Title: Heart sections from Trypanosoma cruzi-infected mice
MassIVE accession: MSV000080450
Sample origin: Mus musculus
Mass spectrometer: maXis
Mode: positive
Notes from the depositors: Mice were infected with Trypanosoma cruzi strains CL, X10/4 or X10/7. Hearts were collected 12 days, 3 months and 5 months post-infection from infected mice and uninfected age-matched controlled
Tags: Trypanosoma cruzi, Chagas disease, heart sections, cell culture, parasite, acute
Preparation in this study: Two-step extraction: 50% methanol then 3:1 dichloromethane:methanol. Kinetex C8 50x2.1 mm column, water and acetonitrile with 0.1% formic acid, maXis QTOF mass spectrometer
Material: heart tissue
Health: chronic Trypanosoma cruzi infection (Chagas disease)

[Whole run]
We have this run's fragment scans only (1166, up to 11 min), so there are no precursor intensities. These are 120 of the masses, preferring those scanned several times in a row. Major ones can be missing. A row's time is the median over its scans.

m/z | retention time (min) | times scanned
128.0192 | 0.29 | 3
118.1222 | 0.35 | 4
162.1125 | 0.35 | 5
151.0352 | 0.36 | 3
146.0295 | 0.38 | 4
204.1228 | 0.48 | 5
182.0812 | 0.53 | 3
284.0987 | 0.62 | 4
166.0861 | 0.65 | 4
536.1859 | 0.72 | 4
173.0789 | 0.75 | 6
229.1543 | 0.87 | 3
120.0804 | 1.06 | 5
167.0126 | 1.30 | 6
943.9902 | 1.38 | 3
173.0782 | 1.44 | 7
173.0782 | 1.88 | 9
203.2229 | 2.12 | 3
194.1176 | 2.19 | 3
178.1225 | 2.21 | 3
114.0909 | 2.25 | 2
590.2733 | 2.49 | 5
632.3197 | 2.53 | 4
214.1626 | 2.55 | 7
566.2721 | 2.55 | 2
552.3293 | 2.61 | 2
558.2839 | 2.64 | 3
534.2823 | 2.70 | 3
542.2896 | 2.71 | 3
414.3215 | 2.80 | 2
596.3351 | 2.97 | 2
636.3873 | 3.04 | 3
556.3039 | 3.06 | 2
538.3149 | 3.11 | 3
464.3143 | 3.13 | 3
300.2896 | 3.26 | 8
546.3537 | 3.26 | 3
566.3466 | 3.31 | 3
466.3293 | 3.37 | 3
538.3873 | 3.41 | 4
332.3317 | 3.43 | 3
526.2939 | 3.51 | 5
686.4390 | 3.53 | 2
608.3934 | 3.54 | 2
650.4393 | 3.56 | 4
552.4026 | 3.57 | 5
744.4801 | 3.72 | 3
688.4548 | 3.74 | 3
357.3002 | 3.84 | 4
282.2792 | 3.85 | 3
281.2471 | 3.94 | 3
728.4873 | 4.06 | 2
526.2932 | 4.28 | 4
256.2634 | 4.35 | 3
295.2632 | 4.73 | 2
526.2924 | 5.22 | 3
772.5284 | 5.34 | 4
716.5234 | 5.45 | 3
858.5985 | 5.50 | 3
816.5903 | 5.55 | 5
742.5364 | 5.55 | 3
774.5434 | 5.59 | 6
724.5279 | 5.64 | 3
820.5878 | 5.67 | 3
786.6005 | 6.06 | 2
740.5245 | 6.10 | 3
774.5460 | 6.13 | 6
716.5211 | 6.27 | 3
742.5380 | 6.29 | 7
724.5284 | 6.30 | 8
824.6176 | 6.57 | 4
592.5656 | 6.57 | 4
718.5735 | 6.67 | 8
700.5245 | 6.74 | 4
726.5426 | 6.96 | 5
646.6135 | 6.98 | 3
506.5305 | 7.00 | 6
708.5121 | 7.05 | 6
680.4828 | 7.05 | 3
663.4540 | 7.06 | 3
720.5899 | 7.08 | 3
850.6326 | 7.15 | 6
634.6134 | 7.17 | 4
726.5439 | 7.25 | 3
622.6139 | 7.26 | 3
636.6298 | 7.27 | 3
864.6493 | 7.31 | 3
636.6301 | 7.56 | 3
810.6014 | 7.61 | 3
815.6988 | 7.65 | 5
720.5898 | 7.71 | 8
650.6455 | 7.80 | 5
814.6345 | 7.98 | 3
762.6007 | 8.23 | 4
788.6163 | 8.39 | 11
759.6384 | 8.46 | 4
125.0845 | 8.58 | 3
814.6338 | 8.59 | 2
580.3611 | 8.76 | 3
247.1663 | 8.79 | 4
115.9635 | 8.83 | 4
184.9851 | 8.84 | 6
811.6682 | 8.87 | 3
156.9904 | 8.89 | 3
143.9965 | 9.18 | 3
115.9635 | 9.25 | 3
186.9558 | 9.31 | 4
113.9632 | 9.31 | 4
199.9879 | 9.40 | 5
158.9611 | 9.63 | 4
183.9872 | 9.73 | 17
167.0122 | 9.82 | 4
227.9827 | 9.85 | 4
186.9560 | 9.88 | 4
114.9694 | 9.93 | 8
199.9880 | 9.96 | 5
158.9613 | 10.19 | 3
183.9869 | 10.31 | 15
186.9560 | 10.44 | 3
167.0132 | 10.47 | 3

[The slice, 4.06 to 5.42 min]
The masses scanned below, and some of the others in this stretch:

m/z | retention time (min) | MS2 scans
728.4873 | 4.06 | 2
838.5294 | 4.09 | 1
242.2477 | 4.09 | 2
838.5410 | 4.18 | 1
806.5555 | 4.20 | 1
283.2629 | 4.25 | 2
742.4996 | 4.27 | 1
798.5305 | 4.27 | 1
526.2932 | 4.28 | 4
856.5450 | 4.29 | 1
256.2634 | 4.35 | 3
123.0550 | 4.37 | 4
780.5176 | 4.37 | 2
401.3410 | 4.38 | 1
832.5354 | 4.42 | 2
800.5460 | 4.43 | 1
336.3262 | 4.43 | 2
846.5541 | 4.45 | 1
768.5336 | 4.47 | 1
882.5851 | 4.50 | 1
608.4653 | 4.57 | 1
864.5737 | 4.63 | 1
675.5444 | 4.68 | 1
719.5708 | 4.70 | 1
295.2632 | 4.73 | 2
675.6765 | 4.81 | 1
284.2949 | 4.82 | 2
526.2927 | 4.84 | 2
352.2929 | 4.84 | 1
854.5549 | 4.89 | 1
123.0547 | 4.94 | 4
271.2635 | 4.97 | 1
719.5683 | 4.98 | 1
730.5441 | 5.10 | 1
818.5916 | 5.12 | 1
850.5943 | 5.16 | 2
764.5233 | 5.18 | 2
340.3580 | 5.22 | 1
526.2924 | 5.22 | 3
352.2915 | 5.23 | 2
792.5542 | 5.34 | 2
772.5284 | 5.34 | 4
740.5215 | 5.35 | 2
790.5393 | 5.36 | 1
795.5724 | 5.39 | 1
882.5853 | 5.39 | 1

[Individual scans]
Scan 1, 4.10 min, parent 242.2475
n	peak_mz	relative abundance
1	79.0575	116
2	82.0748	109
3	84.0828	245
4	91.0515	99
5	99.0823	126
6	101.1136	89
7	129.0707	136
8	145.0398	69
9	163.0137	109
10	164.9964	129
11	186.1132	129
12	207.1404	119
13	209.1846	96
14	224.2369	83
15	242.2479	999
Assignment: Best ion formula, uncertain: C15H32NO+. This scan alone may not settle the call.

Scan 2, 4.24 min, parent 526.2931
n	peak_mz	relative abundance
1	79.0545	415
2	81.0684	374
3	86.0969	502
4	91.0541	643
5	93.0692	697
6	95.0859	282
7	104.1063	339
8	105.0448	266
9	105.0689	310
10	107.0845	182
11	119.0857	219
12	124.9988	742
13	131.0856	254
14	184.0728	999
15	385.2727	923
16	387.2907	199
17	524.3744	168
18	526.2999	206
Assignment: Best ion formula, uncertain: C27H45NO7P+. Confidence 0.52.
Peak assignments:
- 387.2907 = C25H39O3+
- 385.2727 = C25H37O3+
- 131.0856 = C10H11+
- 119.0857 = C9H11+
- 107.0845 = C8H11+
- 105.0689 = C8H9+
- 104.1063 = C5H14NO+
- 95.0859 = C7H11+
- 93.0692 = C7H9+
- 91.0541 = C7H7+
- 86.0969 = C5H12N+
- 81.0684 = C6H9+
- 79.0545 = C6H7+

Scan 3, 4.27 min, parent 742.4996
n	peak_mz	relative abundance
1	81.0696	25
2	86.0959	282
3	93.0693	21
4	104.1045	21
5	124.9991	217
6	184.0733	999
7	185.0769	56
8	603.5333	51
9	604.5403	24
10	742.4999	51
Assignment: Tentatively the lipid PC 32:4;O (C40H72NO9P, [M+H]+). Confidence 0.53.
Peak assignments:
- 742.4999 = C40H73NO9P+ (precursor)
- 603.5333 = C39H71O4+
- 86.0959 = C5H12N+

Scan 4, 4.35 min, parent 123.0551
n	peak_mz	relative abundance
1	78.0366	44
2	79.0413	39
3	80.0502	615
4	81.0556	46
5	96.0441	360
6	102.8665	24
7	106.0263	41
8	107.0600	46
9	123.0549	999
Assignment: [M+H]+ of C6H6N2O, probably Nicotinamide, NC(=O)c1cccnc1. Confidence 0.89.
Chance of each structure for C6H6N2O [M+H]+:
- Nicotinamide, NC(=O)c1cccnc1, p=89%
- other, p=11%
Peak assignments:
- 123.0549 = C6H7N2O+ (precursor)
- 96.0441 = C5H6NO+ (HCN lost)
- 80.0502 = C5H6N+ (HNCO lost)

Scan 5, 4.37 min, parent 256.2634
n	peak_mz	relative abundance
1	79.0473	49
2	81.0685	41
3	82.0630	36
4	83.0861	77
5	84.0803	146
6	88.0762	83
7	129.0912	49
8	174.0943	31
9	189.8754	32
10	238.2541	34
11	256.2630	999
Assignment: Likely formula C16H33NO ([M+H]+, ion C16H34NO+). Confidence 0.83.
Peak assignments:
- 256.2630 = C16H34NO+ (precursor)
- 88.0762 = C4H10NO+
- 84.0803 = C5H10N+
- 83.0861 = C6H11+
- 81.0685 = C6H9+

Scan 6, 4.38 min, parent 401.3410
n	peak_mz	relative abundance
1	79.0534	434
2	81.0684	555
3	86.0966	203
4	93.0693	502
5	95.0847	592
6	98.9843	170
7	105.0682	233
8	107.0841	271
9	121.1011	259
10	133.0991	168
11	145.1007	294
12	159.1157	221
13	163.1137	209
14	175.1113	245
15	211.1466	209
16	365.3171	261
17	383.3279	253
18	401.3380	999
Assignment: Precursor loses H2O to 383.3279, 2 H2O to 365.3171. Small ions: 145.1007 C11H13+, 121.1011 C9H13+, 93.0693 C7H9+, 86.0966 C5H12N+.

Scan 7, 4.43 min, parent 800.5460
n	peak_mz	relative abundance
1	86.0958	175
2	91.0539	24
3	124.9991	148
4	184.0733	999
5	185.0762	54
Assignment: Likely formula C43H78NO10P ([M+H]+, ion C43H79NO10P+). Confidence 0.77.
Peak assignments:
- 86.0958 = C5H12N+

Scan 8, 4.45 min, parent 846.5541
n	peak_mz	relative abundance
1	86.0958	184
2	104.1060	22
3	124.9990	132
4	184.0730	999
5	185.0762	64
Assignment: Tentatively the lipid PC 40:7;O2 (C48H82NO10P, [M+H-H2O]+). Confidence 0.67.
Peak assignments:
- 86.0958 = C5H12N+

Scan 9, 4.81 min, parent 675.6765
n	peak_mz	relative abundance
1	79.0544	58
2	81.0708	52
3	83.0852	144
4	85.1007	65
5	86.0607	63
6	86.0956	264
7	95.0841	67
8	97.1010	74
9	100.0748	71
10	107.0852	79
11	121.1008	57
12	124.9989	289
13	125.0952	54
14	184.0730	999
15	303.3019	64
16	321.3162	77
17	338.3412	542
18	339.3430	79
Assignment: The ion at 338.3412 would be the monomer if this is a proton-bound dimer. Small ions: 121.1008 C9H13+, 107.0852 C8H11+, 97.1010 C7H13+, 86.0956 C5H12N+, 86.0607 C4H8NO+, 85.1007 C6H13+, 83.0852 C6H11+, 81.0708 C6H9+, 79.0544 C6H7+.

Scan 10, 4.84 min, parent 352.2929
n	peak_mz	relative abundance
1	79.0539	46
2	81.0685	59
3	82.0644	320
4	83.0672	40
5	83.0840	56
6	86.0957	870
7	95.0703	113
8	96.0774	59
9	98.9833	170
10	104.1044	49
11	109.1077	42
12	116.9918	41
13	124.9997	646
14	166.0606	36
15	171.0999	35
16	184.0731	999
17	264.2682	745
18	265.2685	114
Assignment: Small ions: 86.0957 C5H12N+, 83.0840 C6H11+.

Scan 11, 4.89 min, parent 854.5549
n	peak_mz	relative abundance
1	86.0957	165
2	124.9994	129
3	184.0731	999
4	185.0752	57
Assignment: Tentatively the lipid PC 38:6;O3 (C46H80NO11P, [M+H]+). Confidence 0.64.
Peak assignments:
- 86.0957 = C5H12N+

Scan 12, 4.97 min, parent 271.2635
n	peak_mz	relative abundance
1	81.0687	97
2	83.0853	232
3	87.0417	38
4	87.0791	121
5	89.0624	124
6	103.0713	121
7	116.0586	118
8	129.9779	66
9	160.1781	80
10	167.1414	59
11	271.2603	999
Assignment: Likely formula C17H34O2 ([M+H]+, ion C17H35O2+).

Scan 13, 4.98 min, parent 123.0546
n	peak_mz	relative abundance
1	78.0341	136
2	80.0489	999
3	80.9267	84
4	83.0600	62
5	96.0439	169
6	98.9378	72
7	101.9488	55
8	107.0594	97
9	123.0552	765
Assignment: [M+H]+ of C6H6N2O, probably Nicotinamide, NC(=O)c1cccnc1. Confidence 0.87.
Chance of each structure for C6H6N2O [M+H]+:
- Nicotinamide, NC(=O)c1cccnc1, p=87%
- other, p=13%
Peak assignments:
- 123.0552 = C6H7N2O+ (precursor)
- 96.0439 = C5H6NO+ (HCN lost)
- 80.0489 = C5H6N+ (HNCO lost)
- 78.0341 = C5H4N+ (CH3NO lost)

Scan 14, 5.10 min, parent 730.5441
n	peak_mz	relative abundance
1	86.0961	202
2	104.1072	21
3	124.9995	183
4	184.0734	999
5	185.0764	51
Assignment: Likely formula C40H76NO8P ([M+H]+, ion C40H77NO8P+). This scan alone may not settle the call. Confidence 0.80.
Peak assignments:
- 86.0961 = C5H12N+

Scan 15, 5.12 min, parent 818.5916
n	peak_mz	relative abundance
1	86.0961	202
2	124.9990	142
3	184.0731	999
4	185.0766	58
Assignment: Tentatively the lipid PC 36:2;O2 (C44H84NO10P, [M+H]+). Confidence 0.67.
Peak assignments:
- 86.0961 = C5H12N+

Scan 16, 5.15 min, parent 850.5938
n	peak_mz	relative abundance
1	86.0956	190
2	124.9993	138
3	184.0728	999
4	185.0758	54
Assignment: Likely formula C48H84NO9P ([M+H]+, ion C48H85NO9P+). Confidence 0.89.
Peak assignments:
- 86.0956 = C5H12N+

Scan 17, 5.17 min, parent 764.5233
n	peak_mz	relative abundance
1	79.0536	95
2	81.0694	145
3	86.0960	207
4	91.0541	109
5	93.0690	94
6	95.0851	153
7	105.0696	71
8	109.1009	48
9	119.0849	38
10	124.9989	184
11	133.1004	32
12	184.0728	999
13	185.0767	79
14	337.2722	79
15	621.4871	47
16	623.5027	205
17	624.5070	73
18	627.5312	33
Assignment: Best ion formula, uncertain: C43H75NO8P+. Confidence 0.76. Likely class: Glycerophospholipids.
Peak assignments:
- 623.5027 = C41H67O4+
- 337.2722 = C21H37O3+
- 109.1009 = C8H13+
- 105.0696 = C8H9+
- 95.0851 = C7H11+
- 93.0690 = C7H9+
- 91.0541 = C7H7+
- 86.0960 = C5H12N+
- 81.0694 = C6H9+
- 79.0536 = C6H7+

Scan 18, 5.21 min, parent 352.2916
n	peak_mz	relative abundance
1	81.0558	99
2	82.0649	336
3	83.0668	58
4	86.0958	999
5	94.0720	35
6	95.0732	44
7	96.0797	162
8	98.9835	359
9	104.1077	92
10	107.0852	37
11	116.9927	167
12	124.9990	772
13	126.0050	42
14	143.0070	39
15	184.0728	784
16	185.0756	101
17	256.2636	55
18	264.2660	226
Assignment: Small ions: 104.1077 C5H14NO+, 86.0958 C5H12N+, 82.0649 C5H8N+.

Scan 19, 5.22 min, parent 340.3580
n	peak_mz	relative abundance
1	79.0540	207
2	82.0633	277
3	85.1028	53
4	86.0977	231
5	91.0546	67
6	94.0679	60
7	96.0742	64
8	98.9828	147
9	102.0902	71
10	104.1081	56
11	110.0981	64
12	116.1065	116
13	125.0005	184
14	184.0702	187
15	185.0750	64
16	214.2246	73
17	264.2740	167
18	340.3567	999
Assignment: Small ions: 91.0546 C7H7+, 79.0540 C6H7+.

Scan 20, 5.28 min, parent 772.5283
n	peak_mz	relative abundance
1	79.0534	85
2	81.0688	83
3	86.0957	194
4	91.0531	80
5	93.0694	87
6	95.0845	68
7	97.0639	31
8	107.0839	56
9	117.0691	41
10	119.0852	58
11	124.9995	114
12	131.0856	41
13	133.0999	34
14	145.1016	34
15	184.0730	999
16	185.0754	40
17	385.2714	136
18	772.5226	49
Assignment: Best ion formula, uncertain: C45H75NO7P+. This ion alone may not settle the call. Confidence 0.58.
Peak assignments:
- 772.5226 = C45H75NO7P+ (precursor)
- 131.0856 = C10H11+
- 119.0852 = C9H11+
- 117.0691 = C9H9+
- 107.0839 = C8H11+
- 95.0845 = C7H11+
- 93.0694 = C7H9+
- 91.0531 = C7H7+
- 86.0957 = C5H12N+
- 81.0688 = C6H9+
- 79.0534 = C6H7+

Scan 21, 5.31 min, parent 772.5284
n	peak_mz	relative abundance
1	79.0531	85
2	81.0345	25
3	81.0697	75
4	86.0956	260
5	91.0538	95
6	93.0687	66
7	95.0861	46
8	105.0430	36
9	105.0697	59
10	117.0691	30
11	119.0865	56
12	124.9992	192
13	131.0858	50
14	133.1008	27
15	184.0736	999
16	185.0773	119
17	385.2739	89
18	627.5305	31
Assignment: Best ion formula, uncertain: C45H75NO7P+. This ion alone may not settle the call. Confidence 0.64.
Peak assignments:
- 385.2739 = C25H37O3+
- 131.0858 = C10H11+
- 105.0697 = C8H9+
- 95.0861 = C7H11+
- 93.0687 = C7H9+
- 91.0538 = C7H7+
- 86.0956 = C5H12N+
- 81.0697 = C6H9+
- 79.0531 = C6H7+

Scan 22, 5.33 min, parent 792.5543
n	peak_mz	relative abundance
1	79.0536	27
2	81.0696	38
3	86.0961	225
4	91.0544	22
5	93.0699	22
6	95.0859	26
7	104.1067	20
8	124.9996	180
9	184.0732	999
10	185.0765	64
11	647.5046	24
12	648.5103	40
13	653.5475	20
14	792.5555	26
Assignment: Composition C45H79NO8P+; not identified further. This scan alone may not settle the call. Confidence 0.92.
Peak assignments:
- 792.5555 = C45H79NO8P+ (precursor)
- 648.5103 = C39H71NO4P+
- 86.0961 = C5H12N+

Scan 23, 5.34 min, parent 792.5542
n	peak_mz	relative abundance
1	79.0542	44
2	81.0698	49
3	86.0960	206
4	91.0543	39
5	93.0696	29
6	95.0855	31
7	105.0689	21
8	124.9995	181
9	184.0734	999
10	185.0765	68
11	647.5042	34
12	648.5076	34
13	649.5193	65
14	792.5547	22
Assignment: Best ion formula, uncertain: C45H79NO8P+. This scan alone may not settle the call. Confidence 0.89.
Peak assignments:
- 792.5547 = C45H79NO8P+ (precursor)
- 86.0960 = C5H12N+
- 81.0698 = C6H9+
- 79.0542 = C6H7+

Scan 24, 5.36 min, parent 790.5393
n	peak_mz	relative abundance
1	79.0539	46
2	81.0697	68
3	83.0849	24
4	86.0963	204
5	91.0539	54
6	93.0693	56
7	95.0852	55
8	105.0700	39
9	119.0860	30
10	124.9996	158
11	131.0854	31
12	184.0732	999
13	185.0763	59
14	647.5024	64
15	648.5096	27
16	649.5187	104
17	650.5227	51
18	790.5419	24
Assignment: Best ion formula, uncertain: C45H77NO8P+. Confidence 0.86. Likely class: Glycerophospholipids.
Peak assignments:
- 790.5419 = C45H77NO8P+ (precursor)
- 649.5187 = C43H69O4+
- 95.0852 = C7H11+
- 93.0693 = C7H9+
- 91.0539 = C7H7+
- 86.0963 = C5H12N+
- 81.0697 = C6H9+
- 79.0539 = C6H7+

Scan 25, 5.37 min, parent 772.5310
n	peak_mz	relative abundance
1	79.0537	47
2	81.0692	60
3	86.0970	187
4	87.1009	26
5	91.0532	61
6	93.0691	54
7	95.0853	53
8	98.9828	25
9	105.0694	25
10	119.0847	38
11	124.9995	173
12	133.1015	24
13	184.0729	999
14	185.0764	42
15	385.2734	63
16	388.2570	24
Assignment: Small ions: 95.0853 C7H11+, 86.0970 C5H12N+, 81.0692 C6H9+.

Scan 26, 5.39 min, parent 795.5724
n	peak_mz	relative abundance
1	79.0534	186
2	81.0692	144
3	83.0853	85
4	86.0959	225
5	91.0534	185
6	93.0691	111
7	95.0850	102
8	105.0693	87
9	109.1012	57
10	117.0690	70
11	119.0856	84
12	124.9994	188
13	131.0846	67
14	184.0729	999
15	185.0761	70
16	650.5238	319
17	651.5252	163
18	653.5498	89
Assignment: Best ion formula, uncertain: C45H81NO8P+.

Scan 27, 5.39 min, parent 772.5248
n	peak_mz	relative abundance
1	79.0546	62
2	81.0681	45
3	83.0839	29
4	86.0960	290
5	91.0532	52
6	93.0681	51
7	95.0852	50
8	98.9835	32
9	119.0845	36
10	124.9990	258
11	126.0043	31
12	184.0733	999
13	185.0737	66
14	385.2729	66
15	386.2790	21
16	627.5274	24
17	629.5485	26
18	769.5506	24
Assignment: Best ion formula, uncertain: C45H75NO7P+. This ion alone may not settle the call. Confidence 0.65.
Peak assignments:
- 95.0852 = C7H11+
- 93.0681 = C7H9+
- 91.0532 = C7H7+
- 86.0960 = C5H12N+
- 79.0546 = C6H7+

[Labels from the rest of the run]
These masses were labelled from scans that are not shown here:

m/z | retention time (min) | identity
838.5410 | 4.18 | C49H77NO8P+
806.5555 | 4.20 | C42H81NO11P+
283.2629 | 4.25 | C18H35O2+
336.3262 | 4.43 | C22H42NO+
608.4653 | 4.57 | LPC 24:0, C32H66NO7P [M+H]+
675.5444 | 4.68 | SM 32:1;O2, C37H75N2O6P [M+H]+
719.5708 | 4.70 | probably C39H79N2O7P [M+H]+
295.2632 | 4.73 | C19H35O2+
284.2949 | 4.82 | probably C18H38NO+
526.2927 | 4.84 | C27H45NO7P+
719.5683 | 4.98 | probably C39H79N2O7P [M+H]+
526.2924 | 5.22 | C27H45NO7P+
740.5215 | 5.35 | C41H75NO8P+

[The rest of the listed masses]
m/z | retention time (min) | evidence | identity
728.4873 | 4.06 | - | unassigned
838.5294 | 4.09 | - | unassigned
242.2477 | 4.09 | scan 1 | tentatively C15H32NO+
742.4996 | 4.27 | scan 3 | tentatively PC 32:4;O, C40H72NO9P [M+H]+
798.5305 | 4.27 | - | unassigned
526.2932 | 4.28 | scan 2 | tentatively C27H45NO7P+
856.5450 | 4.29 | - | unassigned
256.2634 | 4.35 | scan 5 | probably C16H33NO [M+H]+
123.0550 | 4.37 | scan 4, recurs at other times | likely Nicotinamide, C6H6N2O [M+H]+ (perhaps background, or a peak's tail)
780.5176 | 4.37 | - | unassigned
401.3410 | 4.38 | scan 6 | unassigned
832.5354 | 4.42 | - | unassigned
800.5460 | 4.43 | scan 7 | probably C43H78NO10P [M+H]+
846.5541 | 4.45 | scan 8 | tentatively PC 40:7;O2, C48H82NO10P [M+H-H2O]+
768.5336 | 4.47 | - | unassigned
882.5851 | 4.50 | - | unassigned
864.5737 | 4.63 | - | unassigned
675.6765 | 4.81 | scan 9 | unassigned
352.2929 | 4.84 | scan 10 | unassigned
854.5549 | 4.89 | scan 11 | tentatively PC 38:6;O3, C46H80NO11P [M+H]+
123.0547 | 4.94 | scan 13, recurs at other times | likely Nicotinamide, C6H6N2O [M+H]+ (perhaps background, or a peak's tail)
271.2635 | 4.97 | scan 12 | probably C17H34O2 [M+H]+
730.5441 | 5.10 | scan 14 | probably C40H76NO8P [M+H]+
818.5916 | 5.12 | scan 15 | tentatively PC 36:2;O2, C44H84NO10P [M+H]+
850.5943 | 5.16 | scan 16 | probably C48H84NO9P [M+H]+
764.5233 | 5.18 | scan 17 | tentatively C43H75NO8P+
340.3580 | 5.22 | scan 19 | unassigned
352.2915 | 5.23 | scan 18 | unassigned
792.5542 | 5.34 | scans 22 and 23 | probably C45H79NO8P+
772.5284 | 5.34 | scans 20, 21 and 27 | tentatively C45H75NO7P+
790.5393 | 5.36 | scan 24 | tentatively C45H77NO8P+
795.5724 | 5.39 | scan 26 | perhaps an isotope peak of C45H81NO8P+
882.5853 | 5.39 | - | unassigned